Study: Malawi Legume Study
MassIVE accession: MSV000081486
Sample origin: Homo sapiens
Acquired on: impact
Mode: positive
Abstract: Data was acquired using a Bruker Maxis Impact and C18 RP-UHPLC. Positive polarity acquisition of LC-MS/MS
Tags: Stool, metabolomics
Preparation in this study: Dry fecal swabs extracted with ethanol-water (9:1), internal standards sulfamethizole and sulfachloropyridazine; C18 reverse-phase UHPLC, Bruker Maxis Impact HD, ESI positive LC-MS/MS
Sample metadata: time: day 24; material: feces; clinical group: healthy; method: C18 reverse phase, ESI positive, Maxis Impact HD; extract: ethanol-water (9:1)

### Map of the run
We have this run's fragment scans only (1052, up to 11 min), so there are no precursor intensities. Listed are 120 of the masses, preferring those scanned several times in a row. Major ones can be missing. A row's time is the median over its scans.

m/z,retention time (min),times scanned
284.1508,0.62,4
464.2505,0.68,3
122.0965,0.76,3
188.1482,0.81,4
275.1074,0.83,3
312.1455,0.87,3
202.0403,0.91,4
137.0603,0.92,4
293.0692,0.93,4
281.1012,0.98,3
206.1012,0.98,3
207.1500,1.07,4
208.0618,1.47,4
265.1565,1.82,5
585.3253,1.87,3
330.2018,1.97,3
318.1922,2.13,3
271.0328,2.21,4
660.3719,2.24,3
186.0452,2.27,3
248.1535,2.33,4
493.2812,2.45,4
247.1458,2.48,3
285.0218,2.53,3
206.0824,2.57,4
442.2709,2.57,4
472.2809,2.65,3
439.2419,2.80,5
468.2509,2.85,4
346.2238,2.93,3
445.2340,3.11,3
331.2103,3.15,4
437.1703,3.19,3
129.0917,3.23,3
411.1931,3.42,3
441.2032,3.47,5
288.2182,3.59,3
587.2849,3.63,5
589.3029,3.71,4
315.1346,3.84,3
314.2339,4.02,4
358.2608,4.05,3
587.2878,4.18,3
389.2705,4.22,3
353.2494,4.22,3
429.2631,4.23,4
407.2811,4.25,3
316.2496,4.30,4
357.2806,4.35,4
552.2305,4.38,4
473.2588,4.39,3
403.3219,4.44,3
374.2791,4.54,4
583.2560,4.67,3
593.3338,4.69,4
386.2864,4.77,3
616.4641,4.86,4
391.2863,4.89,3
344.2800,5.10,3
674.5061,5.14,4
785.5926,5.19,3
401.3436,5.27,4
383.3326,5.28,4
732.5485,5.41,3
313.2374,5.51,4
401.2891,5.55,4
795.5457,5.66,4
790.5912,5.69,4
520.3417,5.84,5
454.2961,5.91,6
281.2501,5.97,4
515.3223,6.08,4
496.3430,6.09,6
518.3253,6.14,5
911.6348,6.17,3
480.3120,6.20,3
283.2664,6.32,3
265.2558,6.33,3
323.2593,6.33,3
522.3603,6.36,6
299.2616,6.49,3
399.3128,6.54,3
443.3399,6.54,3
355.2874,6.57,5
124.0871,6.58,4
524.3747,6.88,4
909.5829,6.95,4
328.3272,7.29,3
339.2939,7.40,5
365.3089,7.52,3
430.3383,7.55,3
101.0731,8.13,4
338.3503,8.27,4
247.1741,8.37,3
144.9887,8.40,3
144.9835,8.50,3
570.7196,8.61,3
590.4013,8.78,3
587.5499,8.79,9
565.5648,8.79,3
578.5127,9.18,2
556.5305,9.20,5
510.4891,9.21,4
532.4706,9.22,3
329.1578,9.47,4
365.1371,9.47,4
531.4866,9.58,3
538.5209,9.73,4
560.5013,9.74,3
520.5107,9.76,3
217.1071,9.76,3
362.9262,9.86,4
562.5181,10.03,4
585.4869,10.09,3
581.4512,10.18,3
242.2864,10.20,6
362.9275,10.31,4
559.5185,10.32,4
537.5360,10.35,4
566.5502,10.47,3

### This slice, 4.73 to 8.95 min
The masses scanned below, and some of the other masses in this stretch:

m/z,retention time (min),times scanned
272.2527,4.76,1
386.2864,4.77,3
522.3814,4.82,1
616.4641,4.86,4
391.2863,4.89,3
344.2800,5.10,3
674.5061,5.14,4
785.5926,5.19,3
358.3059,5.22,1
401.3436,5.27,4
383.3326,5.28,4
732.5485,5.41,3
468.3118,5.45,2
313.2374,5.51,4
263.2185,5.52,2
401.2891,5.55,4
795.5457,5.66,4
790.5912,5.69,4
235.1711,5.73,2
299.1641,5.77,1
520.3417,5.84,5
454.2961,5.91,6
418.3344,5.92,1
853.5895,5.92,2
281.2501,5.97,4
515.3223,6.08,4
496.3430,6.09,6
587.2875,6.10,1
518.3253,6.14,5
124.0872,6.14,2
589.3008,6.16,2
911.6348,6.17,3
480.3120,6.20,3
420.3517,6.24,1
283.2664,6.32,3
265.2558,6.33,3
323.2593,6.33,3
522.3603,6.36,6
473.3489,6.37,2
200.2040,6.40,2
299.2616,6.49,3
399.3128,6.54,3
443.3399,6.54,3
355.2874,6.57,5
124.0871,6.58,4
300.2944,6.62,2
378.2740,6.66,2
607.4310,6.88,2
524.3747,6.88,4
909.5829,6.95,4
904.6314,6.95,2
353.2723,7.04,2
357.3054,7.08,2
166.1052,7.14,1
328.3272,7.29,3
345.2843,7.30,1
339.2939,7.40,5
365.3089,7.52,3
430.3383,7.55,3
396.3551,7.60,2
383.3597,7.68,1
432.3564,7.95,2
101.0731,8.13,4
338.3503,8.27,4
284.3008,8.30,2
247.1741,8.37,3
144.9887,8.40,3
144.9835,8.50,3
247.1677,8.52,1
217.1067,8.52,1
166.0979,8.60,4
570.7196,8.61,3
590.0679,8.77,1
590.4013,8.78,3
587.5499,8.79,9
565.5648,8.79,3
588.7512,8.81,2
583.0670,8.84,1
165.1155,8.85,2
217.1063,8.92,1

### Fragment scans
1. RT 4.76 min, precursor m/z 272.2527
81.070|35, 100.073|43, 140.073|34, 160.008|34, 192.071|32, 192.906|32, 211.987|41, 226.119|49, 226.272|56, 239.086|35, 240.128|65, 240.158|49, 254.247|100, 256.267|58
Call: Unassigned.

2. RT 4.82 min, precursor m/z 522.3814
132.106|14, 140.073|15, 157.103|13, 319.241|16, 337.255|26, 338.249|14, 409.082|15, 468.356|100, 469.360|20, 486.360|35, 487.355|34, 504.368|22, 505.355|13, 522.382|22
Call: Ion formula probably C30H52NO6+.

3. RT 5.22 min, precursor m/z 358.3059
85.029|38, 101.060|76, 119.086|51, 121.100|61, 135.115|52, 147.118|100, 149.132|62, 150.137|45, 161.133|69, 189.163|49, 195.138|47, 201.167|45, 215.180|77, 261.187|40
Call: By mass alone: 149.132 C11H17+, 119.086 C9H11+, 85.029 C4H5O2+.

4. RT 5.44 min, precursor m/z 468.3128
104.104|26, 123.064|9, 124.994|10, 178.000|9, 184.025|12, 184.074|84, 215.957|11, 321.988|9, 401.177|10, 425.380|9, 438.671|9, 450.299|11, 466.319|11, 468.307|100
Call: The ion is C22H47NO7P+. This scan alone may not settle the call.

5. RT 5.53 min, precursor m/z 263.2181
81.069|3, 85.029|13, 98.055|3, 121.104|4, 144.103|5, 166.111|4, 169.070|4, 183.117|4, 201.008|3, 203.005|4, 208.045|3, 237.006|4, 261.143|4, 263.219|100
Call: No confident match or formula.

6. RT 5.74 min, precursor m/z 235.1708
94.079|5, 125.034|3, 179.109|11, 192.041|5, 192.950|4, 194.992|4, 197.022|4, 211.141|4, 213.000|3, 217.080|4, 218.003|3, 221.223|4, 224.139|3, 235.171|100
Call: The ion is C15H23O2+. This scan alone may not settle the call.

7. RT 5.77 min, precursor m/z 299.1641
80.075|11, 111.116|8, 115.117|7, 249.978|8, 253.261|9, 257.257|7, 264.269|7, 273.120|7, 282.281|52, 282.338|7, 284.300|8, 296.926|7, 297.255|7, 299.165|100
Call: By mass alone: 111.116 C8H15+.

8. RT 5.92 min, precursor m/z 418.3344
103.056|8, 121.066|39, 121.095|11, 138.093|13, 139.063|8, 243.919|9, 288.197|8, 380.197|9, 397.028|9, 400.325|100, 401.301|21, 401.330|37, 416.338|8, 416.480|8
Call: Ion formula probably C26H44NO3+. This scan alone may not settle the call.

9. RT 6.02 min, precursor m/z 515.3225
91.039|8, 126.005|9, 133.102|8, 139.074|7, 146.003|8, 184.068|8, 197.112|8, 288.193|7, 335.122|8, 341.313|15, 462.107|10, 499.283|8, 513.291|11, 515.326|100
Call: Ion formula probably C29H49NaO4P+. This ion alone may not settle the call.

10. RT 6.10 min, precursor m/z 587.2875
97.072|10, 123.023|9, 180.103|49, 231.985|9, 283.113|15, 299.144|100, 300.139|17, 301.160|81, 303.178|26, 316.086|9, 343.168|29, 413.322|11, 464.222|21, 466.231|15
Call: Ion formula probably C33H39N4O6+. Class: Tetrapyrroles and derivatives.
Fragment ions:
  180.103 = C10H14NO2+
  283.113 = C21H15O+
  299.144 = C22H19O+
  300.139 = C21H18NO+
  301.160 = C22H21O+
  464.222 = C31H30NO3+
  466.231 = C26H32N3O5+

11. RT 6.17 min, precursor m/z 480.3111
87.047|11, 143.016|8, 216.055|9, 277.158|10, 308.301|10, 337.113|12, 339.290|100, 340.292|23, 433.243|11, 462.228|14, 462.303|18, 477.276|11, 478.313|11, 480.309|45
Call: The ion is C23H47NO7P+.

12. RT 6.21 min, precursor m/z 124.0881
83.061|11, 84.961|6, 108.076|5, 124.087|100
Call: Ion formula probably C6H10N3+. This scan alone may not settle the call.
Fragment ions:
  83.061 = C4H7N2+
  124.087 = precursor

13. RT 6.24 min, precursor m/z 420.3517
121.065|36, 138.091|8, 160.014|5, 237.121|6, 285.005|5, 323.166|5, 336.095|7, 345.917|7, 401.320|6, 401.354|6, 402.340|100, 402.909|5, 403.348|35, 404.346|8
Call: Ion formula probably C23H50NO3S+.
Fragment ions:
  121.065 = C8H9O+
  138.091 = C8H12NO+
  402.340 = C23H48NO2S+

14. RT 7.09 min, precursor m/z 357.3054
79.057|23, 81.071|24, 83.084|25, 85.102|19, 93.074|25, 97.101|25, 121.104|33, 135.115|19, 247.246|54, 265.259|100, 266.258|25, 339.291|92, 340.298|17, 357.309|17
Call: By mass alone: 97.101 C7H13+, 85.102 C6H13+, 81.071 C6H9+.

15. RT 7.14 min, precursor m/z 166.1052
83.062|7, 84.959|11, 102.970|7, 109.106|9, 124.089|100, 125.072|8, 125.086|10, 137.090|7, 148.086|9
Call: Unknown.

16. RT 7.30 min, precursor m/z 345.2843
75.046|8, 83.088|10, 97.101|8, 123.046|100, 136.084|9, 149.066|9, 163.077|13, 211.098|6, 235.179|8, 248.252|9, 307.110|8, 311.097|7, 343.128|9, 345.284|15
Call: By mass alone: 97.101 C7H13+. Ranked ion formulas (unconfirmed): C20H41O2S+ 0.09.

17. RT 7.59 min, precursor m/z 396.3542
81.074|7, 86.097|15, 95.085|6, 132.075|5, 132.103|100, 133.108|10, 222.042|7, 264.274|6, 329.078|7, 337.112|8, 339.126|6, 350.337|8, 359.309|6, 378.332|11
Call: By mass alone: 95.085 C7H11+, 86.097 C5H12N+.

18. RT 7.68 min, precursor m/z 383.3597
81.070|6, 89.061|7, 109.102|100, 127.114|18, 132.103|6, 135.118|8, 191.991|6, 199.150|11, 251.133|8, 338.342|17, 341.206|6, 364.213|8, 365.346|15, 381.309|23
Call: By mass alone: 109.102 C8H13+, 81.070 C6H9+.

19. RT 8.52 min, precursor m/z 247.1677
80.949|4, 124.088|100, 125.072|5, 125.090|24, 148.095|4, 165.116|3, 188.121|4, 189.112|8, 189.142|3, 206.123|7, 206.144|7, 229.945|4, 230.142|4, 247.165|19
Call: The ion is C12H19N6+. This scan alone may not settle the call.
Fragment ions:
  124.088 = C6H10N3+
  189.112 = C10H13N4+
  247.165 = precursor

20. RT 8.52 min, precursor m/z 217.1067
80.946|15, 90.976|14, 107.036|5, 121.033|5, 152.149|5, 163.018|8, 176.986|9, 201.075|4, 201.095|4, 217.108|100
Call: Likely inorganic or metal-containing ion. This scan alone may not settle the call.

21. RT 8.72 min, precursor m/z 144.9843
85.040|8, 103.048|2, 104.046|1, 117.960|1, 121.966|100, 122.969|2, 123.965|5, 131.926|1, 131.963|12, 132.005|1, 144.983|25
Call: Ion formula probably C5H2N2NaS+. This scan alone may not settle the call. Much of the strong signal is not assigned to this ion.

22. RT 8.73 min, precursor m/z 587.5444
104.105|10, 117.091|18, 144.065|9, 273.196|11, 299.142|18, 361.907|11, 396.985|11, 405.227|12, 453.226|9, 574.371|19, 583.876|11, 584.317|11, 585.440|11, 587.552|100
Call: Ion formula probably C36H72N2NaO2+. This ion alone may not settle the call.

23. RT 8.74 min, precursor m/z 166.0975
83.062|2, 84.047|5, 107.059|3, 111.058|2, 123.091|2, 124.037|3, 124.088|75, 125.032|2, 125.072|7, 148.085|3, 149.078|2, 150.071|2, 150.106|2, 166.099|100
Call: Precursor loses C2H2O to 124.088. Ranked ion formulas (unconfirmed): C8H12N3O+ 0.64. If right, neutral C8H11N3O, [M+H]+. If C8H12N3O+: assigned product ions: 125.072 C6H9N2O+, 124.088 C6H10N3+, 107.059 C6H7N2+.

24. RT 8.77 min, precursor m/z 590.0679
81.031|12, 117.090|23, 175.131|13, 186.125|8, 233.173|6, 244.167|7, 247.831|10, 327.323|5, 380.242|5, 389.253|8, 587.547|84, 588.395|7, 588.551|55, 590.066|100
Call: Likely inorganic or metal-containing ion.

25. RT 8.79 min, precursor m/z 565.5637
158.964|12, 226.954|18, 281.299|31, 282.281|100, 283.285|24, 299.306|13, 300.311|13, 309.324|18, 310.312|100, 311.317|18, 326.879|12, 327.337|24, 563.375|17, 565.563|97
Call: [M+H]+ of C36H72N2O2; a weak lead is N-[2-(hexadecanoylamino)ethyl]octadecanamide, CCCCCCCCCCCCCCCCCC(=O)NCCNC(=O)CCCCCCCCCCCCCCC or something close to it.
Fragment ions:
  282.281 = C18H36NO+
  299.306 = C18H39N2O+
  309.324 = C20H41N2+
  310.312 = C20H40NO+
  327.337 = C20H43N2O+
  565.563 = precursor

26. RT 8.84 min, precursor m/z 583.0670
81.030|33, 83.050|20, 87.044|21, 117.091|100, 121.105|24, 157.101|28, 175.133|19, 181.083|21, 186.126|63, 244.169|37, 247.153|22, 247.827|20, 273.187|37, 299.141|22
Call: By mass alone: 157.101 C12H13+, 87.044 C4H7O2+, 83.050 C5H7O+.

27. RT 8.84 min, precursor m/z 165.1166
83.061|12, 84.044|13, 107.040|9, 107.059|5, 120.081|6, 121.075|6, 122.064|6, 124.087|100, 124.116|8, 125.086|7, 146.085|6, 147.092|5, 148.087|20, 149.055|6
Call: By mass alone: 120.081 C8H10N+.

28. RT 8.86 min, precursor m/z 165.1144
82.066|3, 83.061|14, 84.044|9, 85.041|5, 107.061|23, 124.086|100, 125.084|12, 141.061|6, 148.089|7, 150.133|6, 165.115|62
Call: Ranked ion formulas (unconfirmed): C8H13N4+ 0.89. If C8H13N4+: assigned product ions: 124.086 C6H10N3+, 107.061 C6H7N2+, 83.061 C4H7N2+.

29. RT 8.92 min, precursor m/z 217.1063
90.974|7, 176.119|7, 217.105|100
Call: Likely inorganic or metal-containing ion. This scan alone may not settle the call.

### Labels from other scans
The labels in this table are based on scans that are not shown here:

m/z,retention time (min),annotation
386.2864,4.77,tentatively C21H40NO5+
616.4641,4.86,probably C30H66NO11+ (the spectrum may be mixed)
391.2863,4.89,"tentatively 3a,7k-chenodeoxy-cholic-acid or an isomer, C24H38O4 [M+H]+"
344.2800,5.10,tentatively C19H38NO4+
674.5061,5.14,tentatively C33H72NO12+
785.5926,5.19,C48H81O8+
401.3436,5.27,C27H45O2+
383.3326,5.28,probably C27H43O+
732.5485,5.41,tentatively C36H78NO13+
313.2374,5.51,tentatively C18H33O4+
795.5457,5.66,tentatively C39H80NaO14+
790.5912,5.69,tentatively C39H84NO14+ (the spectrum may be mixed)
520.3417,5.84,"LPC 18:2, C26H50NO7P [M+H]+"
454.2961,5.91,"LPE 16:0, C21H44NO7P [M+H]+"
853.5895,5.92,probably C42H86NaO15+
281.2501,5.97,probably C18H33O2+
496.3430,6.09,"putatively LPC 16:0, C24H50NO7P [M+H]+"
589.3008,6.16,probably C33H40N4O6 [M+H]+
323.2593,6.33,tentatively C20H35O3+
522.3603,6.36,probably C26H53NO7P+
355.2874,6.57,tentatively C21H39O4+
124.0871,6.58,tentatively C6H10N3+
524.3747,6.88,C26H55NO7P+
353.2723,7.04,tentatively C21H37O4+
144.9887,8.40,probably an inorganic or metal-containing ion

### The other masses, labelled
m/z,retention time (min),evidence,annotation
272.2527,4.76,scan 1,unknown
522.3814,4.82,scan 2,tentatively C30H52NO6+
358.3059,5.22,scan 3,unknown
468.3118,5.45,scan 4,probably C22H47NO7P+
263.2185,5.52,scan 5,unknown
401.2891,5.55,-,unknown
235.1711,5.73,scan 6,probably C15H23O2+
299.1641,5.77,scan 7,unknown
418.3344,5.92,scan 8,tentatively C26H44NO3+
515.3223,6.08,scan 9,tentatively C29H49NaO4P+
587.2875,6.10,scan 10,tentatively C33H39N4O6+
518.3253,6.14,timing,probably [M+Na]+ of the molecule that gives 496.3430 (putatively LPC 16:0)
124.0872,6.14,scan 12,tentatively C6H10N3+
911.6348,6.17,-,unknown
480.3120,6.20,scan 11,probably C23H47NO7P+
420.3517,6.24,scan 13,tentatively C23H50NO3S+
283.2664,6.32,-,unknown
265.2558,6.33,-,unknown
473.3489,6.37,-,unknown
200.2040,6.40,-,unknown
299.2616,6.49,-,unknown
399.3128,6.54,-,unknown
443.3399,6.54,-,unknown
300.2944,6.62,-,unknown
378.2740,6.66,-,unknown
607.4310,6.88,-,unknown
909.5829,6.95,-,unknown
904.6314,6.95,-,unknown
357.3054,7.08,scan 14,unknown
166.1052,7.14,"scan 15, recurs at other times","unknown (perhaps background, or a peak's tail)"
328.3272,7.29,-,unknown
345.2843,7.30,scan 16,unknown
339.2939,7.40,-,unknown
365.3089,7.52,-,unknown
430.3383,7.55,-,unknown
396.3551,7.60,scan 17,unknown
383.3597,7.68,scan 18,unknown
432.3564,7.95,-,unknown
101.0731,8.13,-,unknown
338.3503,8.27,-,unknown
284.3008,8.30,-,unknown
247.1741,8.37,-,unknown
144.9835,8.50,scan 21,tentatively C5H2N2NaS+ (the spectrum may be mixed)
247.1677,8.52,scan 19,probably C12H19N6+
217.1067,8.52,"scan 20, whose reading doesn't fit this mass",unknown
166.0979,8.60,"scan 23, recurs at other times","unknown (perhaps background, or a peak's tail)"
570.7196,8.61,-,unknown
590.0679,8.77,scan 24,probably an inorganic or metal-containing ion
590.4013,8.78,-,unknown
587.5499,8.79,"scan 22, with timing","probably [M+Na]+ of the molecule that gives 565.5648 (tentatively N-[2-(hexadecanoylamino)ethyl]octadecanamide or an isomer), usually a lab contaminant"
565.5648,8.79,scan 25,"tentatively N-[2-(hexadecanoylamino)ethyl]octadecanamide or an isomer, C36H72N2O2 [M+H]+, usually a lab contaminant"
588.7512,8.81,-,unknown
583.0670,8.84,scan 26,unknown
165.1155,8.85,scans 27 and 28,unknown
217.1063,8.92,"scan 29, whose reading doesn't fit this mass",unknown

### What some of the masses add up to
- At 6.09 min, 2 masses probably come from one molecule, putatively LPC 16:0 (C24H50NO7P): 496.3430 [M+H]+ and 518.3253 [M+Na]+.
- At 8.79 min, 2 masses probably come from one molecule, tentatively N-[2-(hexadecanoylamino)ethyl]octadecanamide or an isomer (C36H72N2O2), usually a lab contaminant: 565.5648 [M+H]+ and 587.5499 [M+Na]+.